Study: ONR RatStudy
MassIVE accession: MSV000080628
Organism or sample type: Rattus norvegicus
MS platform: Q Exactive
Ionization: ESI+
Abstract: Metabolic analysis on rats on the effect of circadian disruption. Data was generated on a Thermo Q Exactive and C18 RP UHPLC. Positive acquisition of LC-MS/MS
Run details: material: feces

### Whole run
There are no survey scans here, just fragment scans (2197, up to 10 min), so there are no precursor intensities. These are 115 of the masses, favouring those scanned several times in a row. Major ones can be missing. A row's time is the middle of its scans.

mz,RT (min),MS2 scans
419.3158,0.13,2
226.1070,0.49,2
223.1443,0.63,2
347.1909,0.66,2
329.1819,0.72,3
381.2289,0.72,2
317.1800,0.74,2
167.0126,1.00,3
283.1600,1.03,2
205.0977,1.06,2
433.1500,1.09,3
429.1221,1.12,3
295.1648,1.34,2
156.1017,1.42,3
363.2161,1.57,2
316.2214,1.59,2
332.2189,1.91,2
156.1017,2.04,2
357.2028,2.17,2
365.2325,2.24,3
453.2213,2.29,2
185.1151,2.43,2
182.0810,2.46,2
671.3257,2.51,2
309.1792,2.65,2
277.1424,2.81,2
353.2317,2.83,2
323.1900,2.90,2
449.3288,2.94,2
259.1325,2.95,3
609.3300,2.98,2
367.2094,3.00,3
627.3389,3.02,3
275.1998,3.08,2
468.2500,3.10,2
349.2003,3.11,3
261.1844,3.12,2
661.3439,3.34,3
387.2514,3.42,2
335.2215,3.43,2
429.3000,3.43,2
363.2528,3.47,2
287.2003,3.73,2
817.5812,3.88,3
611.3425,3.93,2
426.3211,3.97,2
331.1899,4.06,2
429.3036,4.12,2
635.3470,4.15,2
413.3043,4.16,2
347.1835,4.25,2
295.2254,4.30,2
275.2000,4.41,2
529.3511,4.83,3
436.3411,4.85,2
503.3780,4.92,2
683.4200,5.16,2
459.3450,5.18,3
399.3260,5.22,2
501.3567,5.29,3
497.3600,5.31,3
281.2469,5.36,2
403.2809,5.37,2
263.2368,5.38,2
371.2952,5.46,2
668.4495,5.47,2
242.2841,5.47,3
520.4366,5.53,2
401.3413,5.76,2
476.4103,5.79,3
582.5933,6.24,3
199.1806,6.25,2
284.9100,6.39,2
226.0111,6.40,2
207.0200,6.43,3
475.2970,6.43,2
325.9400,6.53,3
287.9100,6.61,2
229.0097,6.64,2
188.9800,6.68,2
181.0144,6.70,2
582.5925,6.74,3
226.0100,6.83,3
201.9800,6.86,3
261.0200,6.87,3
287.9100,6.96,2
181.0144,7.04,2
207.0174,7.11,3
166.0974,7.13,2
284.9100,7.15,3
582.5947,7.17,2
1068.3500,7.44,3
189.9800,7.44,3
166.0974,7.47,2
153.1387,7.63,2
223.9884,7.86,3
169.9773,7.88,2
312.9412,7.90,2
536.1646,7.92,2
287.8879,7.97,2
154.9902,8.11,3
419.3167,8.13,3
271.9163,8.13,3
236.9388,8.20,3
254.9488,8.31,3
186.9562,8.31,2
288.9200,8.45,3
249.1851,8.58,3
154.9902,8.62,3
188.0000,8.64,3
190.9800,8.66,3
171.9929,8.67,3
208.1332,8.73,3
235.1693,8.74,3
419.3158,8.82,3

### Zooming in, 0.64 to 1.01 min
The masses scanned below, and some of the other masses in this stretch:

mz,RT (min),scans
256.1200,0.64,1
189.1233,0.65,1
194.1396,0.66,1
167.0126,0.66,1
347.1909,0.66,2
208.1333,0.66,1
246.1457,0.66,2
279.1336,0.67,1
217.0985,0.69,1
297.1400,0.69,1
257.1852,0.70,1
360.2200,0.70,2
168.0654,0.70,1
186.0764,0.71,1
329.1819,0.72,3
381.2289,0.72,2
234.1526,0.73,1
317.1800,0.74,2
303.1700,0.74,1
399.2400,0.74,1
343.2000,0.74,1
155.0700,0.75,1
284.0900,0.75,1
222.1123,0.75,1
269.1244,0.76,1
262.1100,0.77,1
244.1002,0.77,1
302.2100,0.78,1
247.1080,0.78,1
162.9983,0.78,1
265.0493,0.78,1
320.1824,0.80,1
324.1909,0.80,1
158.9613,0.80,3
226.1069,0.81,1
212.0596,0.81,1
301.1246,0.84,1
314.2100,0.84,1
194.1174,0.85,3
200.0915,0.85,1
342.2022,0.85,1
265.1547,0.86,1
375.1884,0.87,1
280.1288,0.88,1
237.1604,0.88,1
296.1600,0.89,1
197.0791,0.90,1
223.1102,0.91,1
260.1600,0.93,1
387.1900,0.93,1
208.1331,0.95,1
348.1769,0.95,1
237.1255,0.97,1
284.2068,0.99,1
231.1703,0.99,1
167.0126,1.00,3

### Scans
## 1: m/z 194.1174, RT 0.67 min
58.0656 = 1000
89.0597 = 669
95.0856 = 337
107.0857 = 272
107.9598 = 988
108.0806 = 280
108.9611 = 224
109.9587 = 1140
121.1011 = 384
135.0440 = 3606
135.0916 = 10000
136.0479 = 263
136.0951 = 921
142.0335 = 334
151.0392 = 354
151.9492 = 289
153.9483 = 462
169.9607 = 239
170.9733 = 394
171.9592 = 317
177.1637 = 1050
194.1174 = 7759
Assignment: Ion formula probably C11H16NO2+.

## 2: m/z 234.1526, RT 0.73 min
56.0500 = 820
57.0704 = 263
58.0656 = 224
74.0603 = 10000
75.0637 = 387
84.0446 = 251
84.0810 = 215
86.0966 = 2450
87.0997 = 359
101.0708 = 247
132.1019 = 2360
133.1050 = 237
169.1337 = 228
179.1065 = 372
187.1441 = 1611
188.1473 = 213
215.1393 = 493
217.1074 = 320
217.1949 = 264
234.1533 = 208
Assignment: [M+H]+ of C10H20N2O4; a weak lead is Ile-Thr, CCC(C)C(N)C(=O)NC(C(=O)O)C(C)O or something close to it. The selected precursor is its M+1 isotope peak.

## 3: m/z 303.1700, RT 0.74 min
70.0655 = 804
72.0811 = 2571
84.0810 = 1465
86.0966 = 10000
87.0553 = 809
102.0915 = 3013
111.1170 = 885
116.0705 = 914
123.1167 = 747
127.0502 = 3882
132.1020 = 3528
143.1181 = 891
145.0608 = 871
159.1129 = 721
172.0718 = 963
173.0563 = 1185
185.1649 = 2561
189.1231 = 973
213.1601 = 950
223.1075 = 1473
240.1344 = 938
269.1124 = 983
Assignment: Ranked ion formulas (unconfirmed): C17H23N2O3+, score 0.53. Top candidate: [M+H]+ of C17H22N2O3. Assuming C17H23N2O3+: fragments: 223.1075 C11H15N2O3+, 189.1231 C8H17N2O3+, 159.1129 C7H15N2O2+, 145.0608 C5H9N2O3+, 143.1181 C7H15N2O+, 132.1020 C6H14NO2+, 127.0502 C5H7N2O2+, 123.1167 C9H15+, 116.0705 C5H10NO2+, 111.1170 C8H15+, 102.0915 C5H12NO+, 87.0553 C3H7N2O+, 86.0966 C5H12N+, 84.0810 C5H10N+, 72.0811 C4H10N+, 70.0655 C4H8N+.

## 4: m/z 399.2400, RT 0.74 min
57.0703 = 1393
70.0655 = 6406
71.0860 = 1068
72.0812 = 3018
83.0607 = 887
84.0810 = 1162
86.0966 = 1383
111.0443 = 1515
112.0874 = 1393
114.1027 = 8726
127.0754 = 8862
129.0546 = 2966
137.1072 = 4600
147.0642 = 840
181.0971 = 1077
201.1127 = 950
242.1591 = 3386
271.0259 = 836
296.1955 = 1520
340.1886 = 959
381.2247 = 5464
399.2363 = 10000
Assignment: Fragments with one fitting formula: 137.1072 C8H13N2+, 111.0443 C6H7O2+, 86.0966 C5H12N+, 84.0810 C5H10N+, 83.0607 C4H7N2+, 72.0812 C4H10N+, 71.0860 C5H11+, 70.0655 C4H8N+, 57.0703 C4H9+.

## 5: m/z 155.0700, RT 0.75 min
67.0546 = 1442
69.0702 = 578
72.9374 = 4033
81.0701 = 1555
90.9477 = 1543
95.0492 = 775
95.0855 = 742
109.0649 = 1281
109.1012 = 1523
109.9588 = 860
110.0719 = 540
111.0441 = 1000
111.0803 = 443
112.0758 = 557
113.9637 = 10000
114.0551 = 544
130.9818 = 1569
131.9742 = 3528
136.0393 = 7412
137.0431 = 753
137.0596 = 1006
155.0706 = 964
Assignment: Ion formula probably C8H11O3+. Some main peaks are unassigned, so the spectrum may be mixed.

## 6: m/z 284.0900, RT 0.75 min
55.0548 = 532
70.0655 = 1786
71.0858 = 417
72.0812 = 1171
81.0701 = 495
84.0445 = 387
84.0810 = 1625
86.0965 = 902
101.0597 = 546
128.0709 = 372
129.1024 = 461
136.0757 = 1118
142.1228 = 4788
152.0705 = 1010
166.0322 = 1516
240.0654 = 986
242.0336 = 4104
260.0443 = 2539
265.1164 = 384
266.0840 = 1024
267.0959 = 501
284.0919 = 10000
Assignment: Fragments with one fitting formula: 142.1228 C8H16NO+, 129.1024 C6H13N2O+, 128.0709 C6H10NO2+, 86.0965 C5H12N+, 84.0810 C5H10N+, 84.0445 C4H6NO+, 81.0701 C6H9+, 72.0812 C4H10N+, 71.0858 C5H11+, 70.0655 C4H8N+, 55.0548 C4H7+.

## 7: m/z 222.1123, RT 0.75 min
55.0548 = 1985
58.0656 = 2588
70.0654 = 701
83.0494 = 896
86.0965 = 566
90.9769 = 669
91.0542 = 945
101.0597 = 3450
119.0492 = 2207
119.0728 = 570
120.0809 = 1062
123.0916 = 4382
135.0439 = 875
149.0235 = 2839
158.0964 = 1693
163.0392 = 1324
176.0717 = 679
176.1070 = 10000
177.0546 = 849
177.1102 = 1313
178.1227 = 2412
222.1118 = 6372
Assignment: C12H16NO3+; most likely C12H15NO3 as [M+H]+. No structure assigned.
Peak formulas, by exact mass: 55.0548 = C4H7+; 58.0656 = C3H8N+; 70.0654 = C4H8N+; 83.0494 = C5H7O+; 86.0965 = C5H12N+; 91.0542 = C7H7+; 101.0597 = C5H9O2+; 119.0492 = C8H7O+; 120.0809 = C8H10N+; 135.0439 = C8H7O2+; 149.0235 = C8H5O3+; 158.0964 = C11H12N+; 163.0392 = C9H7O3+; 176.0717 = C10H10NO2+; 176.1070 = C11H14NO+; 177.0546 = C10H9O3+; 178.1227 = C11H16NO+; 222.1118 = C12H16NO3+ (precursor)
Possible structures for C12H15NO3 [M+H]+ (probability): 2-(phenacylamino)butanoic acid, CCC(NCC(=O)c1ccccc1)C(=O)O, p=6%; 2-(2-oxopropylamino)-3-phenylpropanoic acid, CC(=O)CNC(Cc1ccccc1)C(=O)O, p=4%; not listed, p=90%

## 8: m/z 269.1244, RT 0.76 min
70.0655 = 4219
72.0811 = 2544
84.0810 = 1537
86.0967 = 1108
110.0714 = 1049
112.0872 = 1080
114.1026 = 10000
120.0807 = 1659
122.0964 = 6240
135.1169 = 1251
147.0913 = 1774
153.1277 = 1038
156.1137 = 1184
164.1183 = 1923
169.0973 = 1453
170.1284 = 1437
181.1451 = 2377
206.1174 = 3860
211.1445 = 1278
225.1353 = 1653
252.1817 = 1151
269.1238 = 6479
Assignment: Precursor loses CO2 to 225.1353. Fragments with one fitting formula: 170.1284 C8H16N3O+, 153.1277 C10H17O+, 147.0913 C9H11N2+, 135.1169 C10H15+, 122.0964 C8H12N+, 120.0807 C8H10N+, 86.0967 C5H12N+, 84.0810 C5H10N+, 72.0811 C4H10N+, 70.0655 C4H8N+. Ranked ion formulas (unconfirmed): C11H17N4O4+, score 0.49.

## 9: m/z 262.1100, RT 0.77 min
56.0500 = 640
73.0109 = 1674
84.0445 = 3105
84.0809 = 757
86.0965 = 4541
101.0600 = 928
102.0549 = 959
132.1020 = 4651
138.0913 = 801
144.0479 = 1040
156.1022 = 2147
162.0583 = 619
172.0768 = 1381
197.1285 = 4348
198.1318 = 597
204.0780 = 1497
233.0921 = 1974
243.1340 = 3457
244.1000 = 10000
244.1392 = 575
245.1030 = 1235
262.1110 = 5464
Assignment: Precursor loses H2O to 244.1000. Ranked ion formulas (unconfirmed): C11H20NO4S+, score 0.75. Top candidate: [M+H]+ of C11H19NO4S. Assuming C11H20NO4S+: assigned product ions: 244.1000 C11H18NO3S+, 162.0583 C6H12NO2S+, 156.1022 C8H14NO2+, 144.0479 C6H10NOS+, 138.0913 C8H12NO+, 132.1020 C6H14NO2+, 102.0549 C4H8NO2+, 101.0600 C5H9O2+, 86.0965 C5H12N+, 84.0809 C5H10N+, 84.0445 C4H6NO+, 73.0109 C3H5S+, 56.0500 C3H6N+.

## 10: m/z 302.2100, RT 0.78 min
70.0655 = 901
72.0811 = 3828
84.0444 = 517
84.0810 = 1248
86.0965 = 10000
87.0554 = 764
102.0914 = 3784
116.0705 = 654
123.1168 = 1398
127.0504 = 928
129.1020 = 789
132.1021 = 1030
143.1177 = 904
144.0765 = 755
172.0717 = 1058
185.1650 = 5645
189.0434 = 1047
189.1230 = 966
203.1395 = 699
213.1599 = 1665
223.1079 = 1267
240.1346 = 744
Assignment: Ion formula probably C14H28N3O4+.
Peak formulas, by exact mass: 70.0655 = C4H8N+; 72.0811 = C4H10N+; 84.0444 = C4H6NO+; 84.0810 = C5H10N+; 86.0965 = C5H12N+; 87.0554 = C3H7N2O+; 102.0914 = C5H12NO+; 116.0705 = C5H10NO2+; 123.1168 = C9H15+; 127.0504 = C5H7N2O2+; 129.1020 = C6H13N2O+; 132.1021 = C6H14NO2+; 143.1177 = C7H15N2O+; 144.0765 = C5H10N3O2+; 172.0717 = C6H10N3O3+; 185.1650 = C10H21N2O+; 189.1230 = C8H17N2O3+; 203.1395 = C9H19N2O3+; 213.1599 = C11H21N2O2+; 240.1346 = C11H18N3O3+
Possible structures for C14H27N3O4 [M+H]+ (probability): Leu-Val-Ala, CC(C)CC(N)C(=O)NC(C(=O)NC(C)C(=O)O)C(C)C, p=9%; Leu-Ala-Val, CC(C)CC(N)C(=O)NC(C)C(=O)NC(C(=O)O)C(C)C, p=8%; Ile-Val-Ala, CCC(C)C(N)C(=O)NC(C(=O)NC(C)C(=O)O)C(C)C, p=6%; Val-Leu-Ala, CC(C)CC(NC(=O)C(N)C(C)C)C(=O)NC(C)C(=O)O, p=6%; Val-Ile-Ala, CCC(C)C(NC(=O)C(N)C(C)C)C(=O)NC(C)C(=O)O, p=6%; not listed, p=65%

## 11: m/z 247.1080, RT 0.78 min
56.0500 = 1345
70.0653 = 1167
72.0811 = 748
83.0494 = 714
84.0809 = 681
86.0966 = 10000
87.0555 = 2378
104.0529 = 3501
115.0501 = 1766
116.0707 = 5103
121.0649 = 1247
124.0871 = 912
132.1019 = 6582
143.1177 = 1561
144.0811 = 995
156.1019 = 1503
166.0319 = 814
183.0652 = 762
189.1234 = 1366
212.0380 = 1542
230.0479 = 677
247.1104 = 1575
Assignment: Ion formula probably C13H15N2O3+. This scan alone may not settle the call.

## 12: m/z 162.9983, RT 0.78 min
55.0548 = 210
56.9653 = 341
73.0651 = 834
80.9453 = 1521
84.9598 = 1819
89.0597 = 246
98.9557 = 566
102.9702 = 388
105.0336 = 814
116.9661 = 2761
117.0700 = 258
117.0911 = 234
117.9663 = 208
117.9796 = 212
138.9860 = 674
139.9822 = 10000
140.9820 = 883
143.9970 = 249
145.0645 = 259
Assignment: Reads as inorganic or metal-containing ion.

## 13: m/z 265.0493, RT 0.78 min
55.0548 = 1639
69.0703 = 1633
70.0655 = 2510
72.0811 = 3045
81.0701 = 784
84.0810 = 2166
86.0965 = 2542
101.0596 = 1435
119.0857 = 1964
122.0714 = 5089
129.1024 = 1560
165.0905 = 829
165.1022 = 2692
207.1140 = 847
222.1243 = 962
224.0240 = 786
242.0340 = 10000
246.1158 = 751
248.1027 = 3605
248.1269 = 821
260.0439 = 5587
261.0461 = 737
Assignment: Fragments with one fitting formula: 129.1024 C6H13N2O+, 86.0965 C5H12N+, 84.0810 C5H10N+, 81.0701 C6H9+, 72.0811 C4H10N+, 70.0655 C4H8N+, 69.0703 C5H9+, 55.0548 C4H7+.

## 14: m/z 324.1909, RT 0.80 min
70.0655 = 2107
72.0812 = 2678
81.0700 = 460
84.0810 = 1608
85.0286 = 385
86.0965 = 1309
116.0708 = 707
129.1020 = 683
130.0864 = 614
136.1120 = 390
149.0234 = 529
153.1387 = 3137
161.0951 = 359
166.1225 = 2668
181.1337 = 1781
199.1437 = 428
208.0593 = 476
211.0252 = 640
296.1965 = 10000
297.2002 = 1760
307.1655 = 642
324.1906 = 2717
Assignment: Ion formula probably C14H27N3NaO4+. This ion alone may not settle the call.
Peak formulas, by exact mass: 70.0655 = C4H8N+; 72.0812 = C4H10N+; 81.0700 = C6H9+; 84.0810 = C5H10N+; 86.0965 = C5H12N+; 116.0708 = C5H10NO2+; 129.1020 = C6H13N2O+; 130.0864 = C6H12NO2+; 149.0234 = C8H5O3+; 153.1387 = C9H17N2+; 166.1225 = C10H16NO+; 181.1337 = C10H17N2O+; 199.1437 = C10H19N2O2+; 324.1906 = C14H27N3NaO4+ (precursor)

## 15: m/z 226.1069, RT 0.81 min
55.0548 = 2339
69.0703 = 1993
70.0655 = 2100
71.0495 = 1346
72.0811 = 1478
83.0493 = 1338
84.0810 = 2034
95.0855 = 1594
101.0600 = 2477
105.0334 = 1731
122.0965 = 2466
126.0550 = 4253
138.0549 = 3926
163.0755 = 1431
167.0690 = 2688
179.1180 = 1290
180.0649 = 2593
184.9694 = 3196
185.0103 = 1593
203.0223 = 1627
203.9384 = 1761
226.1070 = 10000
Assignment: Ion formula probably C11H16NO4+.
Peak formulas, by exact mass: 55.0548 = C4H7+; 69.0703 = C5H9+; 70.0655 = C4H8N+; 71.0495 = C4H7O+; 72.0811 = C4H10N+; 83.0493 = C5H7O+; 84.0810 = C5H10N+; 95.0855 = C7H11+; 101.0600 = C5H9O2+; 105.0334 = C7H5O+; 122.0965 = C8H12N+; 126.0550 = C6H8NO2+; 138.0549 = C7H8NO2+; 163.0755 = C10H11O2+; 180.0649 = C9H10NO3+; 226.1070 = C11H16NO4+ (precursor)

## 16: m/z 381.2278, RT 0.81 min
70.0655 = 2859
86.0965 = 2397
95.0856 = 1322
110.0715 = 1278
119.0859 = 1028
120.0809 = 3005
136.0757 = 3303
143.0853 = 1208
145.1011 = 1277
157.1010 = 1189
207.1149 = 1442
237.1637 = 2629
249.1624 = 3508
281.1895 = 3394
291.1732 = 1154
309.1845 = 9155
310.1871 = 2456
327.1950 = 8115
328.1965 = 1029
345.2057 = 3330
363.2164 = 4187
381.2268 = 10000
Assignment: Precursor loses H2O to 363.2164, 2 H2O to 345.2057, 3 H2O to 327.1950. Fragments with one fitting formula: 157.1010 C12H13+, 145.1011 C11H13+, 143.0853 C11H11+, 120.0809 C8H10N+, 119.0859 C9H11+, 95.0856 C7H11+, 86.0965 C5H12N+, 70.0655 C4H8N+. Ranked ion formulas (unconfirmed): C22H29N4O2+, score 0.47.

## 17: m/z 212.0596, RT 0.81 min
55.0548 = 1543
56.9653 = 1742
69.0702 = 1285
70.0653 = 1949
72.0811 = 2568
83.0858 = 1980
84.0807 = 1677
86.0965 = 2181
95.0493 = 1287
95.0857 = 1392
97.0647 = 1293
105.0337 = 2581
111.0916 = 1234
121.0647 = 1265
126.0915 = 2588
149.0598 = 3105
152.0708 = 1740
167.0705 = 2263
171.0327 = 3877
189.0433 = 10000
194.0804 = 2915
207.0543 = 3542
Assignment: Fragments with one fitting formula: 111.0916 C6H11N2+, 95.0857 C7H11+, 95.0493 C6H7O+, 86.0965 C5H12N+, 84.0807 C5H10N+, 83.0858 C6H11+, 72.0811 C4H10N+, 70.0653 C4H8N+, 69.0702 C5H9+, 55.0548 C4H7+.

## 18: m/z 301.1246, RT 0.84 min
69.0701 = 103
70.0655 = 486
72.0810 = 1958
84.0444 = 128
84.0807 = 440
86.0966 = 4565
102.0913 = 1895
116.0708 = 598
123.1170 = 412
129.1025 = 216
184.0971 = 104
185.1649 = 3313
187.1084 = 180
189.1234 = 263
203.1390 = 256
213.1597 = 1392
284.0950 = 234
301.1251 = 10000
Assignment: Fragments with one fitting formula: 123.1170 C9H15+, 86.0966 C5H12N+, 84.0807 C5H10N+, 72.0810 C4H10N+, 70.0655 C4H8N+.

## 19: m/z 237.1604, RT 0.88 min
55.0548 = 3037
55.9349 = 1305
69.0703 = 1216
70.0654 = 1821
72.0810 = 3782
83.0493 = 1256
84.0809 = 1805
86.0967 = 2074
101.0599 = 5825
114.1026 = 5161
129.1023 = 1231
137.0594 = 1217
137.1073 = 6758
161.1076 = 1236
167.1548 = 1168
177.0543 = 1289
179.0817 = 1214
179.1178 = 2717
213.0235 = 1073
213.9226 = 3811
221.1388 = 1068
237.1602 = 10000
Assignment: C13H21N2O2+; most likely C13H20N2O2 as [M+H]+. No structure assigned.
Peak formulas, by exact mass: 55.0548 = C4H7+; 69.0703 = C5H9+; 70.0654 = C4H8N+; 72.0810 = C4H10N+; 83.0493 = C5H7O+; 84.0809 = C5H10N+; 86.0967 = C5H12N+; 101.0599 = C5H9O2+; 129.1023 = C6H13N2O+; 137.0594 = C8H9O2+; 137.1073 = C8H13N2+; 161.1076 = C10H13N2+; 167.1548 = C10H19N2+; 179.0817 = C9H11N2O2+; 179.1178 = C10H15N2O+; 237.1602 = C13H21N2O2+ (precursor)

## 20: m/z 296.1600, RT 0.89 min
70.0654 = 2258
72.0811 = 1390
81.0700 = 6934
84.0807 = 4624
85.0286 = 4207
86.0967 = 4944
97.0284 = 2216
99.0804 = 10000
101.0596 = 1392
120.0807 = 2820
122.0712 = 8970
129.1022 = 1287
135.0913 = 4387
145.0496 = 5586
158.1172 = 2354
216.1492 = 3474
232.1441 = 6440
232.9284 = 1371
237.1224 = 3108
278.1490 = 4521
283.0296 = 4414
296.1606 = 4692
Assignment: Ion formula probably C14H22N3O4+. This scan alone may not settle the call.
Peak formulas, by exact mass: 70.0654 = C4H8N+; 72.0811 = C4H10N+; 81.0700 = C6H9+; 84.0807 = C5H10N+; 85.0286 = C4H5O2+; 86.0967 = C5H12N+; 97.0284 = C5H5O2+; 99.0804 = C6H11O+; 101.0596 = C5H9O2+; 120.0807 = C8H10N+; 122.0712 = C6H8N3+; 129.1022 = C6H13N2O+; 135.0913 = C8H11N2+; 145.0496 = C6H9O4+; 158.1172 = C8H16NO2+; 216.1492 = C13H18N3+; 232.1441 = C13H18N3O+; 237.1224 = C12H17N2O3+; 278.1490 = C14H20N3O3+; 296.1606 = C14H22N3O4+ (precursor)

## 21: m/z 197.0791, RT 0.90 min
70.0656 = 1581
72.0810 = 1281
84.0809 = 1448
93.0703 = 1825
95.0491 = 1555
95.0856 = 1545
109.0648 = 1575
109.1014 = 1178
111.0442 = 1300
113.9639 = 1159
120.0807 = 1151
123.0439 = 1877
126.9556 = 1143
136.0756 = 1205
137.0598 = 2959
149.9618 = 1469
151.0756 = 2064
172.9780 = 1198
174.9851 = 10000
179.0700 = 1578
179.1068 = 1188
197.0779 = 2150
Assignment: Fragments with one fitting formula: 120.0807 C8H10N+, 111.0442 C6H7O2+, 95.0856 C7H11+.

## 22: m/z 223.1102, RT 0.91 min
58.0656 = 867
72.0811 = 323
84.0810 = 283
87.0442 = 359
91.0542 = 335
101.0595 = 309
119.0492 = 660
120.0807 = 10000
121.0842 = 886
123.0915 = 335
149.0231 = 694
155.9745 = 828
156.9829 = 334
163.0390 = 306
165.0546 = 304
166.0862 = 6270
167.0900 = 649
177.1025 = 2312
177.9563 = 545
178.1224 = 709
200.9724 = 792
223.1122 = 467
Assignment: Fragments with one fitting formula: 58.0656 C3H8N+.

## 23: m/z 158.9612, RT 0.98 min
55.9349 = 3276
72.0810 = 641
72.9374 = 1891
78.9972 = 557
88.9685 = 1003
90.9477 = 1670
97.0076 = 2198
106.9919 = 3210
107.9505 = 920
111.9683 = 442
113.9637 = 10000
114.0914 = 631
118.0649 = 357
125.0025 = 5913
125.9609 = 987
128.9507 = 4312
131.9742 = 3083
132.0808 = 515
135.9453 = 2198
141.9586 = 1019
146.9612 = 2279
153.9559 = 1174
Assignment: Reads as inorganic or metal-containing ion.

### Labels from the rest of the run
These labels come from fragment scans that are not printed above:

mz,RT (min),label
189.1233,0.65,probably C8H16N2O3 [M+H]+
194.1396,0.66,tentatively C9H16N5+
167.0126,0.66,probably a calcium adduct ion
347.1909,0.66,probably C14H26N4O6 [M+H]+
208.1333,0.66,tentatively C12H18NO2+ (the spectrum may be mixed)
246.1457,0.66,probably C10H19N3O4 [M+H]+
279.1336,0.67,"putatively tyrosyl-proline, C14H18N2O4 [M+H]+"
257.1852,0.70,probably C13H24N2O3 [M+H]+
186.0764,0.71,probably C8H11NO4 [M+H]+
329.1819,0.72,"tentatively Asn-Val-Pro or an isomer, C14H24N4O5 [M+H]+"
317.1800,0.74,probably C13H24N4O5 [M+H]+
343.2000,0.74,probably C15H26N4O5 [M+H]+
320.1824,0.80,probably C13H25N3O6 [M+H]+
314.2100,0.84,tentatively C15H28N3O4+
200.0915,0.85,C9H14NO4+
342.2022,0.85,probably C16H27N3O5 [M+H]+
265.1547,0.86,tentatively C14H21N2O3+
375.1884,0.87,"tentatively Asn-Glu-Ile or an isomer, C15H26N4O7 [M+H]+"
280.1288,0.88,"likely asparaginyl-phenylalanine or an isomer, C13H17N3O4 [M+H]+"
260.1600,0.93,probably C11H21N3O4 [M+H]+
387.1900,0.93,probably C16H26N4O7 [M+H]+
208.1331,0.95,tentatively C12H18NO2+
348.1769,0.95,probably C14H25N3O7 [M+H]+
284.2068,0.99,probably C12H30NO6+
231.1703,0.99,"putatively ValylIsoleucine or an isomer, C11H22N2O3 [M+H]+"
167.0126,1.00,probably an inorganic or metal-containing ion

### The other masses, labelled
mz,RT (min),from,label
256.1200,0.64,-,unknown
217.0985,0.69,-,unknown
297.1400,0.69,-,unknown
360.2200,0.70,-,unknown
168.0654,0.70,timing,probably [M+H-H2O]+ of the molecule that gives 186.0764 (C8H11NO4)
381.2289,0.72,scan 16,unknown
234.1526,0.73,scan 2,perhaps an isotope peak of C10H21N2O4+
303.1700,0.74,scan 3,unknown
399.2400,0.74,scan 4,unknown
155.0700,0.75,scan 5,tentatively C8H11O3+ (the spectrum may be mixed)
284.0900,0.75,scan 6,unknown
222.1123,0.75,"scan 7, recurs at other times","probably C12H15NO3 [M+H]+ (perhaps background, or a peak's tail)"
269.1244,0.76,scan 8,unknown
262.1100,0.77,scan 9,unknown
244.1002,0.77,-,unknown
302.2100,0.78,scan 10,tentatively C14H28N3O4+
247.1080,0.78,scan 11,tentatively C13H15N2O3+
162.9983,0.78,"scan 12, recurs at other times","probably an inorganic or metal-containing ion (perhaps background, or a peak's tail)"
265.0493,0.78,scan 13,unknown
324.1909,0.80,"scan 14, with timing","tentatively C14H27N3NaO4+, though it may just be [M+H-H2O]+ of the molecule that gives 342.2022 (C16H27N3O5)"
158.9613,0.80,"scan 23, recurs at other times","probably an inorganic or metal-containing ion (perhaps background, or a peak's tail)"
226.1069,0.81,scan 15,tentatively C11H16NO4+
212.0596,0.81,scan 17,unknown
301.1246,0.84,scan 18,unknown
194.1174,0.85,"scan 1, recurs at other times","tentatively C11H16NO2+ (perhaps background, or a peak's tail)"
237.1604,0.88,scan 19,probably C13H20N2O2 [M+H]+
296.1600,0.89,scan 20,tentatively C14H22N3O4+
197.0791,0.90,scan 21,unknown
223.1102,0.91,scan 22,unknown
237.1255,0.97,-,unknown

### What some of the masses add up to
- At 0.71 min, 2 masses probably come from one molecule, C8H11NO4: 186.0764 [M+H]+ and 168.0654 [M+H-H2O]+.